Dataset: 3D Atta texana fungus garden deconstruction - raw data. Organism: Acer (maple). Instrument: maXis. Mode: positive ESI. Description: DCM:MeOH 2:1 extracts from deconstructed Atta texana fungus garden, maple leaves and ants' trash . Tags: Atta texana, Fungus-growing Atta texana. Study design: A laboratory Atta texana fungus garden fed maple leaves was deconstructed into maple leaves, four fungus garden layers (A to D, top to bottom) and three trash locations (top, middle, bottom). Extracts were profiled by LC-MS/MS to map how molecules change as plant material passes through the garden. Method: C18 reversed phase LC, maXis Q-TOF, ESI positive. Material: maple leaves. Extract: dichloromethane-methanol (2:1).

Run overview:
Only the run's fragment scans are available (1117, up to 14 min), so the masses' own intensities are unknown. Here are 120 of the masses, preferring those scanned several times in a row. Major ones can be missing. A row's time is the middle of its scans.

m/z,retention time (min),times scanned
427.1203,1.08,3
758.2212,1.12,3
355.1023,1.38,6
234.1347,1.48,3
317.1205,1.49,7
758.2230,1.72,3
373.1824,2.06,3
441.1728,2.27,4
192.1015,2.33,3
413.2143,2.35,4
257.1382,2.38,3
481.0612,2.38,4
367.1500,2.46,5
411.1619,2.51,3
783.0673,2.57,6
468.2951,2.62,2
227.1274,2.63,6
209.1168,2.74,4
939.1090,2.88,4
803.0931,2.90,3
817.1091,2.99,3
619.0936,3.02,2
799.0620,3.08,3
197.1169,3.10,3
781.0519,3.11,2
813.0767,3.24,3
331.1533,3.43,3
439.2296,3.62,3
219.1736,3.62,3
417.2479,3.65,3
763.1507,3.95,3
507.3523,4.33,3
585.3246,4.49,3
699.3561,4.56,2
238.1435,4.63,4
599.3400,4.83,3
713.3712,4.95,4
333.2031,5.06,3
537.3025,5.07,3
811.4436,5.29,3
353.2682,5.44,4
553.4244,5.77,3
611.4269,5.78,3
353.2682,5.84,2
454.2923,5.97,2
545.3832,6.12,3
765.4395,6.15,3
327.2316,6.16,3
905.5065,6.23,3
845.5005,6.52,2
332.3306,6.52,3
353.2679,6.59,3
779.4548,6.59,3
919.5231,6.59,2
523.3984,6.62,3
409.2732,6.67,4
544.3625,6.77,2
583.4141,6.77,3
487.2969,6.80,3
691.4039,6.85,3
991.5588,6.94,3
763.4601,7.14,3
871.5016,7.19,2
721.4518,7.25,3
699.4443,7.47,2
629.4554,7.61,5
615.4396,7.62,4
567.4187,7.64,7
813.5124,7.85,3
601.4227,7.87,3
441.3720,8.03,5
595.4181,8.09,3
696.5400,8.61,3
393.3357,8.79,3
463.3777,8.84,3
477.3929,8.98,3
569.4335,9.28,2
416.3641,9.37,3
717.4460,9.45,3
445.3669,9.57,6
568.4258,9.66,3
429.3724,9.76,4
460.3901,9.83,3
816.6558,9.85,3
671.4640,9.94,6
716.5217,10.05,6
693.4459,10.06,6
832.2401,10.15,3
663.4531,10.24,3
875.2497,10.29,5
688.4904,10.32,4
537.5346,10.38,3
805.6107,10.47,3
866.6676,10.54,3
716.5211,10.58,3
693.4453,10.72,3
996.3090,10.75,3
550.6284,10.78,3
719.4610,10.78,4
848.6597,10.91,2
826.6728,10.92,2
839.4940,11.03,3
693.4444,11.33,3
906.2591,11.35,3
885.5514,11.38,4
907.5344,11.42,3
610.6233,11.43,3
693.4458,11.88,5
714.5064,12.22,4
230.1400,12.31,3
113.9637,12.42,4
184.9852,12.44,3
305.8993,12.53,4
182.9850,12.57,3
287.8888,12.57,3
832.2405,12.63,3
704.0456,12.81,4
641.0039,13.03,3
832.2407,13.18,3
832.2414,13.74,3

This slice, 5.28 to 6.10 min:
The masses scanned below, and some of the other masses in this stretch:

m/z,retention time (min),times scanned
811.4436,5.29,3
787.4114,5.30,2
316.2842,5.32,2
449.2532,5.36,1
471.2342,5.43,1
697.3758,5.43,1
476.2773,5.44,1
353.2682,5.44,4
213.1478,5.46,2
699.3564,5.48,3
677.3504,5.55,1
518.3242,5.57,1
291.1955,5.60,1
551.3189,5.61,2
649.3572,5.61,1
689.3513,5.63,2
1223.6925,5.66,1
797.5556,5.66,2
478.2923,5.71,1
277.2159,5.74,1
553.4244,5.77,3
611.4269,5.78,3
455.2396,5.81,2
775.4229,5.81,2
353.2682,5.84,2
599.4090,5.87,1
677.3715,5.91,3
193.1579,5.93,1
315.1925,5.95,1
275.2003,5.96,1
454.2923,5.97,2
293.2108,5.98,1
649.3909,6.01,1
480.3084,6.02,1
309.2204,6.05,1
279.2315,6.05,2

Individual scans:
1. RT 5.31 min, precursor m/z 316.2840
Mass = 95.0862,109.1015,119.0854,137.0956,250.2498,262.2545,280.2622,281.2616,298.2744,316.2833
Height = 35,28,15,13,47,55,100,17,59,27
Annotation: Ion formula C18H38NO3+; adduct and structure open.
Peak assignments:
- 95.0862 = C7H11+
- 109.1015 = C8H13+
- 119.0854 = C9H11+
- 137.0956 = C9H13O+
- 280.2622 = C18H34NO+ loss of 2 H2O
- 298.2744 = C18H36NO2+ loss of H2O
- 316.2833 = precursor

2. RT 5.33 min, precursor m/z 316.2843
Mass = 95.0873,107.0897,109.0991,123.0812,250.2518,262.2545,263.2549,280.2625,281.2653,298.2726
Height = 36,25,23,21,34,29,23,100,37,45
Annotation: Ion formula C18H38NO3+; adduct and structure open.

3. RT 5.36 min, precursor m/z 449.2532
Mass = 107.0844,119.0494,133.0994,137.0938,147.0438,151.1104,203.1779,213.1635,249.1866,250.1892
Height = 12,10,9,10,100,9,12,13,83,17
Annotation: Ion formula probably C25H37O7+. This ion alone may not settle the call.

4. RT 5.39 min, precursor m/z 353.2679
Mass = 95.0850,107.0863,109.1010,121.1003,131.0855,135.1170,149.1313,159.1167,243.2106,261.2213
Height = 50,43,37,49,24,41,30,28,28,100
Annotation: Ion formula C21H37O4+; adduct and structure open.
Peak assignments:
- 95.0850 = C7H11+
- 107.0863 = C8H11+
- 109.1010 = C8H13+
- 121.1003 = C9H13+
- 131.0855 = C10H11+
- 135.1170 = C10H15+
- 159.1167 = C12H15+
- 243.2106 = C18H27+
- 261.2213 = C18H29O+ loss of C3H8O3

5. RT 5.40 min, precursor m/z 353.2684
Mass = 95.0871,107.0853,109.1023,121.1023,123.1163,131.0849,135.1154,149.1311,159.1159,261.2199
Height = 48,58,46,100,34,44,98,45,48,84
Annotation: Ion formula C21H37O4+; adduct and structure open. A better scan would help confirm this.

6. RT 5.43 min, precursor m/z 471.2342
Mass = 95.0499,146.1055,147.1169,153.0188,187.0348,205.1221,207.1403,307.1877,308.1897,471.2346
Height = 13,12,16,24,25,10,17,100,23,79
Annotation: Ion formula C25H36NaO7+; adduct and structure open. A better scan would help confirm this.
Peak assignments:
- 95.0499 = C6H7O+
- 147.1169 = C11H15+
- 153.0188 = C7H5O4+
- 205.1221 = C13H17O2+
- 307.1877 = C16H28NaO4+
- 471.2346 = precursor

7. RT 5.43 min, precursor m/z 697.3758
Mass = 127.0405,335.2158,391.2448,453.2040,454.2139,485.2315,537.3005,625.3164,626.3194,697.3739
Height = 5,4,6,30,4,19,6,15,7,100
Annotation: Not annotated.

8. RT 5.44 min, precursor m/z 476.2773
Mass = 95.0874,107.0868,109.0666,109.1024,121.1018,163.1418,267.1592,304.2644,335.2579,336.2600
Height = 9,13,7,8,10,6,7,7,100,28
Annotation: Fragments are those of a lysophosphatidylethanolamine. Mass fits LPE 18:3, C23H42NO7P, as [M+H]+.
Peak assignments:
- 121.1018 = C9H13+
- 267.1592 = C15H23O4+
- 304.2644 = C20H34NO+
- 335.2579 = C21H35O3+

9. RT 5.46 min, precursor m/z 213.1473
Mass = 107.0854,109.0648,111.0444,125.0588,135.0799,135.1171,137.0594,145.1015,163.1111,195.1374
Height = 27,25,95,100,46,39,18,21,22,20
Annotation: C12H21O3+; most likely C12H20O3 as [M+H]+. No structure assigned.
Peak assignments:
- 107.0854 = C8H11+
- 109.0648 = C7H9O+
- 111.0444 = C6H7O2+
- 125.0588 = C7H9O2+ loss of C5H12O
- 135.0799 = C9H11O+
- 135.1171 = C10H15+ loss of C2H6O3
- 145.1015 = C11H13+
- 163.1111 = C11H15O+
- 195.1374 = C12H19O2+ loss of H2O

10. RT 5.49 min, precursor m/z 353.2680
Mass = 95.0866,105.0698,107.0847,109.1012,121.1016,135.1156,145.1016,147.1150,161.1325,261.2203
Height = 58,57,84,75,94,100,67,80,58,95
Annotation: Ion formula C21H37O4+; adduct and structure open. Likely class: Fatty Acyls.
Peak assignments:
- 105.0698 = C8H9+
- 107.0847 = C8H11+
- 109.1012 = C8H13+
- 121.1016 = C9H13+
- 145.1016 = C11H13+
- 161.1325 = C12H17+
- 261.2203 = C18H29O+ loss of C3H8O3

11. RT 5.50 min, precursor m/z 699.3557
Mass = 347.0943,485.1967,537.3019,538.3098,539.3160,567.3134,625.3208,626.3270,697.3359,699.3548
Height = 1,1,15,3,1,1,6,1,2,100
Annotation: Ion formula probably C33H56NaO14+.
Peak assignments:
- 347.0943 = C12H20NaO10+
- 485.1967 = C21H34NaO11+
- 537.3019 = C27H46NaO9+
- 538.3098 = C27H47NaO9+•
- 567.3134 = C28H48NaO10+
- 699.3548 = precursor

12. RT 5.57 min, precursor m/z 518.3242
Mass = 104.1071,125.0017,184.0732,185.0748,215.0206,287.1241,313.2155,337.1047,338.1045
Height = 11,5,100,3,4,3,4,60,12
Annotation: Fragments are those of a lysophosphatidylcholine. Mass fits LPC 18:3, C26H48NO7P, as [M+H]+.
Peak assignments:
- 104.1071 = C5H14NO+
- 184.0732 = C5H15NO4P+

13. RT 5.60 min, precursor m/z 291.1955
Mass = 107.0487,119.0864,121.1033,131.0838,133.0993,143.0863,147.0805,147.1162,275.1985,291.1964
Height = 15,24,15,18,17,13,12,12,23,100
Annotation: Ion formula probably C18H27O3+.

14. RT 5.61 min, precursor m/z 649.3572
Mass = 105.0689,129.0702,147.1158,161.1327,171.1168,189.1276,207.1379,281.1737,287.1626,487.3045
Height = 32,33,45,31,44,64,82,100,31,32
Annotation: Precursor loses C6H10O5 to 487.3045. Low-mass fragments fit 171.1168 C13H15+, 161.1327 C12H17+, 129.0702 C10H9+.

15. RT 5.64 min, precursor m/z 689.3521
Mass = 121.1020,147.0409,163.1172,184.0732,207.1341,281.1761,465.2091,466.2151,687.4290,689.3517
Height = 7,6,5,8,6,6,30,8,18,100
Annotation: No annotation.

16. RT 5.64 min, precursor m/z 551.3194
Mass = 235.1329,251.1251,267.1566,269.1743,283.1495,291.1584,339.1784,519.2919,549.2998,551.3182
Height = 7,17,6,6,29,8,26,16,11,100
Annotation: Precursor loses CH4O to 519.2919.

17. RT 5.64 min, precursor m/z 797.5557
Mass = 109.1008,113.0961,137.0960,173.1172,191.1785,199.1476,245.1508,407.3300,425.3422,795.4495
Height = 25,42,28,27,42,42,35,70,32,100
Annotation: Low-mass fragments fit 173.1172 C9H17O3+, 137.0960 C9H13O+, 113.0961 C7H13O+, 109.1008 C8H13+.

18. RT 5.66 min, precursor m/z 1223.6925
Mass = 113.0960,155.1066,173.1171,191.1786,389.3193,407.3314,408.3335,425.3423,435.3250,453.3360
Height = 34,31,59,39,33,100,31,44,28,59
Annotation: Low-mass fragments fit 173.1171 C9H17O3+, 155.1066 C9H15O2+, 113.0960 C7H13O+.

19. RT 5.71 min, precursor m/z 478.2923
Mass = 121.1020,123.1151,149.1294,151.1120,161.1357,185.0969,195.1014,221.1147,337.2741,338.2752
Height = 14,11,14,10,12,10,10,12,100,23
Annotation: Ion formula C23H45NO7P+; adduct and structure open. Likely class: Glycerophospholipids.
Peak assignments:
- 151.1120 = C10H15O+
- 195.1014 = C11H15O3+
- 337.2741 = C21H37O3+

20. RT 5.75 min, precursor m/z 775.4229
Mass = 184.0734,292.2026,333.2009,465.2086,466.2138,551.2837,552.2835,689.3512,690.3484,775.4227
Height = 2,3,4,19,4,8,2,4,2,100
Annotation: No annotation.

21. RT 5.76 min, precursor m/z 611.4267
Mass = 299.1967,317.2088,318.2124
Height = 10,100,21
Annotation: Ion formula probably C36H60NaO6+.
Peak assignments:
- 299.1967 = C18H28NaO2+
- 317.2088 = C18H30NaO3+

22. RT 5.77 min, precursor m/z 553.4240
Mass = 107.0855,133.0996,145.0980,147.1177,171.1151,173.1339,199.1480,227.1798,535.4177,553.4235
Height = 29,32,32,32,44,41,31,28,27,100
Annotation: Ion formula probably C36H57O4+. A better scan would help confirm this.

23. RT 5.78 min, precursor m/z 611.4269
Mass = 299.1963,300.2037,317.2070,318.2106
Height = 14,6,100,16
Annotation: Ion formula probably C36H60NaO6+.
Peak assignments:
- 317.2070 = C18H30NaO3+

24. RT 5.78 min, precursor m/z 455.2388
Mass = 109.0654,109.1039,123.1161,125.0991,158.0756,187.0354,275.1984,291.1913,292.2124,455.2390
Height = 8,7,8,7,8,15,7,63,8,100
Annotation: Ion formula probably C25H36NaO6+.
Peak assignments:
- 109.0654 = C7H9O+
- 123.1161 = C9H15+
- 187.0354 = C9H8NaO3+
- 275.1984 = C16H28NaO2+
- 291.1913 = C16H28NaO3+
- 455.2390 = precursor

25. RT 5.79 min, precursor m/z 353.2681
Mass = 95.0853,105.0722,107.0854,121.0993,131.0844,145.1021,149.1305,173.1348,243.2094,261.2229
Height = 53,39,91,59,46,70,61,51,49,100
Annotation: Low-mass fragments fit 107.0854 C8H11+, 95.0853 C7H11+.

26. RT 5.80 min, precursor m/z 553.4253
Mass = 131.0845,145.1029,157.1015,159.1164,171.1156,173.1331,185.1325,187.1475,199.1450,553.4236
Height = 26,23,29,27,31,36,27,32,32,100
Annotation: Ion formula probably C36H57O4+.
Peak assignments:
- 131.0845 = C10H11+
- 157.1015 = C12H13+
- 159.1164 = C12H15+
- 173.1331 = C13H17+
- 185.1325 = C14H17+
- 187.1475 = C14H19+
- 553.4236 = precursor

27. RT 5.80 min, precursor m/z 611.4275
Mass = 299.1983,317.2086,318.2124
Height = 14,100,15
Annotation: Ion formula probably C36H60NaO6+.
Peak assignments:
- 299.1983 = C18H28NaO2+
- 317.2086 = C18H30NaO3+

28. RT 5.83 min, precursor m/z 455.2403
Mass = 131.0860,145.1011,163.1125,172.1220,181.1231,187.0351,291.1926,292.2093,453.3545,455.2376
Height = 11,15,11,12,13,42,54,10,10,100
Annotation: C25H36NaO6+; most likely C25H36O6 as [M+Na]+. No structure assigned.
Peak assignments:
- 131.0860 = C10H11+
- 145.1011 = C11H13+
- 163.1125 = C11H15O+
- 181.1231 = C11H17O2+
- 291.1926 = C16H28NaO3+
- 455.2376 = precursor

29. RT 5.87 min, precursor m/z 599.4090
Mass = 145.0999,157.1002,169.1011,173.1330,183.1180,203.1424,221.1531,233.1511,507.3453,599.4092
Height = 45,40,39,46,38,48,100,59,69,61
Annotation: Ion formula C40H55O4+; adduct and structure open. Likely class: Prenol lipids.
Peak assignments:
- 157.1002 = C12H13+
- 169.1011 = C13H13+
- 173.1330 = C13H17+
- 203.1424 = C14H19O+
- 221.1531 = C14H21O2+
- 507.3453 = C33H47O4+ loss of C7H8
- 599.4092 = precursor

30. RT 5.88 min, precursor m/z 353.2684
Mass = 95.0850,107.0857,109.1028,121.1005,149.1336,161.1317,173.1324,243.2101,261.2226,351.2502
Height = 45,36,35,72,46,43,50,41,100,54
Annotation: Ion formula C21H37O4+; adduct and structure open. A better scan would help confirm this.

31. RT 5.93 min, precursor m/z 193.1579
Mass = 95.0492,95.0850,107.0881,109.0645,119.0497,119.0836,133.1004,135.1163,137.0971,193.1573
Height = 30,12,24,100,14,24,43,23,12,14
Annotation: Ion formula C13H21O+; adduct and structure open. A better scan would help confirm this.
Structure candidates for C13H20O [M+H]+, most likely first:
- 0.22 beta-ionone, CC(=O)C=CC1=C(C)CCCC1(C)C
- 0.19 pseudoionone, CC(=O)C=CC=C(C)CCC=C(C)C
- 0.59 none of these
Peak assignments:
- 95.0492 = C6H7O+ loss of C7H14
- 95.0850 = C7H11+ loss of C6H10O
- 109.0645 = C7H9O+ loss of C6H12
- 133.1004 = C10H13+ loss of C3H8O
- 135.1163 = C10H15+ loss of C3H6O
- 193.1573 = precursor

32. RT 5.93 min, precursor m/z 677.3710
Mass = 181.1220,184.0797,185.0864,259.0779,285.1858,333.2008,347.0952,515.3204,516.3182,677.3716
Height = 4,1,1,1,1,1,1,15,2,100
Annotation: Ion formula probably C31H58NaO14+. Likely class: Glycerolipids.
Peak assignments:
- 181.1220 = C11H17O2+
- 259.0779 = C9H16NaO7+
- 285.1858 = C19H25O2+
- 677.3716 = precursor

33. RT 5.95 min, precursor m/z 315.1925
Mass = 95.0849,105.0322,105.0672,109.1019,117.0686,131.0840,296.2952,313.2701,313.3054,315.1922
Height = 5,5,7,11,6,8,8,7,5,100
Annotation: Ion formula probably C18H28NaO3+.

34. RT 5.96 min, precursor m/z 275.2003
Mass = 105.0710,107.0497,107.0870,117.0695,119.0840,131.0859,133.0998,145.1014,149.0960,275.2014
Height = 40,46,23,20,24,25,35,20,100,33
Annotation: Ion formula C18H27O2+; adduct and structure open. A better scan would help confirm this.
Peak assignments:
- 107.0497 = C7H7O+
- 117.0695 = C9H9+
- 131.0859 = C10H11+
- 145.1014 = C11H13+
- 149.0960 = C10H13O+
- 275.2014 = precursor

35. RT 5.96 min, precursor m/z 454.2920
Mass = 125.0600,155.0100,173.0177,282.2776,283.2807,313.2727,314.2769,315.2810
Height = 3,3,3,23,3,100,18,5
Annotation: Lipid: LPE 16:0 (C21H44NO7P, [M+H]+).
Peak assignments:
- 282.2776 = C18H36NO+
- 313.2727 = C19H37O3+

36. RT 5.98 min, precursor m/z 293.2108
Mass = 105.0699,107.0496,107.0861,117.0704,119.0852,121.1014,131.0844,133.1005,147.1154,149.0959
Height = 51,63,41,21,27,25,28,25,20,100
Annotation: Ion formula C18H29O3+; adduct and structure open.
Peak assignments:
- 105.0699 = C8H9+
- 107.0496 = C7H7O+
- 107.0861 = C8H11+
- 117.0704 = C9H9+
- 119.0852 = C9H11+
- 121.1014 = C9H13+
- 131.0844 = C10H11+
- 133.1005 = C10H13+
- 149.0959 = C10H13O+

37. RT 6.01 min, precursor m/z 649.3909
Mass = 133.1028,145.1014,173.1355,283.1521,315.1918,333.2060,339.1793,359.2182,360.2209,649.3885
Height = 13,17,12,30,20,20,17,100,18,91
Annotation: Low-mass fragments fit 145.1014 C11H13+.

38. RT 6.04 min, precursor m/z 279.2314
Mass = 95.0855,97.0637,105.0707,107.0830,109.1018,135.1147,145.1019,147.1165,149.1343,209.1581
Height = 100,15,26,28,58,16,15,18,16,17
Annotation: Ion formula C18H31O2+; adduct and structure open. A better scan would help confirm this.
Peak assignments:
- 95.0855 = C7H11+
- 105.0707 = C8H9+
- 109.1018 = C8H13+
- 145.1019 = C11H13+
- 147.1165 = C11H15+

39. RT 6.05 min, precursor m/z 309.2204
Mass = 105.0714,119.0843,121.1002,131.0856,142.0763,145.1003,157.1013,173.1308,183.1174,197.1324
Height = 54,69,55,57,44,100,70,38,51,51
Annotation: Ion formula probably C22H29O+.
Peak assignments:
- 121.1002 = C9H13+
- 131.0856 = C10H11+
- 145.1003 = C11H13+
- 157.1013 = C12H13+
- 183.1174 = C14H15+
- 197.1324 = C15H17+

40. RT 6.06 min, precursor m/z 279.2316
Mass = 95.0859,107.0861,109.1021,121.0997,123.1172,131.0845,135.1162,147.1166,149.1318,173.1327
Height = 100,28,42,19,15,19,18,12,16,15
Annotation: Ion formula C18H31O2+; adduct and structure open. A better scan would help confirm this.
Peak assignments:
- 95.0859 = C7H11+
- 107.0861 = C8H11+
- 123.1172 = C9H15+
- 131.0845 = C10H11+
- 135.1162 = C10H15+
- 147.1166 = C11H15+
- 149.1318 = C11H17+

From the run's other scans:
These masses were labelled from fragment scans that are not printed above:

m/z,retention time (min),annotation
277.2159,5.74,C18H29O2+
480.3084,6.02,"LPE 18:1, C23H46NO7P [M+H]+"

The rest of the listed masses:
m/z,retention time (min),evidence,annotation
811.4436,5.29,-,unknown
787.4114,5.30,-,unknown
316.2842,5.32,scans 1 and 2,C18H38NO3+
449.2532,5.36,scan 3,tentatively C25H37O7+
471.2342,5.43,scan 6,probably C25H36NaO7+
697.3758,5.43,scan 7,unknown
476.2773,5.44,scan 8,"LPE 18:3, C23H42NO7P [M+H]+"
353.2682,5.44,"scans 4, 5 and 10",C21H37O4+
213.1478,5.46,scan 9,probably C12H20O3 [M+H]+
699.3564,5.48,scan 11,tentatively C33H56NaO14+
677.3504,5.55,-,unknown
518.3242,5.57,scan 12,"LPC 18:3, C26H48NO7P [M+H]+"
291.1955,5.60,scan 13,tentatively C18H27O3+
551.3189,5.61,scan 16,unknown
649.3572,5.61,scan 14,unknown
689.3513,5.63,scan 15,unknown
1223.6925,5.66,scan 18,unknown
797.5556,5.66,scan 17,unknown
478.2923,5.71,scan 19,C23H45NO7P+
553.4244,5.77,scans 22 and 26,tentatively C36H57O4+
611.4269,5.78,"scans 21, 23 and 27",tentatively C36H60NaO6+
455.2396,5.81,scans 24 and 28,probably C25H36O6 [M+Na]+
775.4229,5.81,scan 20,unknown
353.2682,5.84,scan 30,probably C21H37O4+
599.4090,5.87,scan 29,C40H55O4+
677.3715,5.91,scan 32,tentatively C31H58NaO14+
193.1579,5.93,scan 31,probably C13H21O+
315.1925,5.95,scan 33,tentatively C18H28NaO3+
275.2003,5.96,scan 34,probably C18H27O2+
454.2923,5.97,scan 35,"LPE 16:0, C21H44NO7P [M+H]+"
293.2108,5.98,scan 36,C18H29O3+
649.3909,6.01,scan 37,unknown
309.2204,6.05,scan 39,tentatively C22H29O+
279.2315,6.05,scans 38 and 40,probably C18H31O2+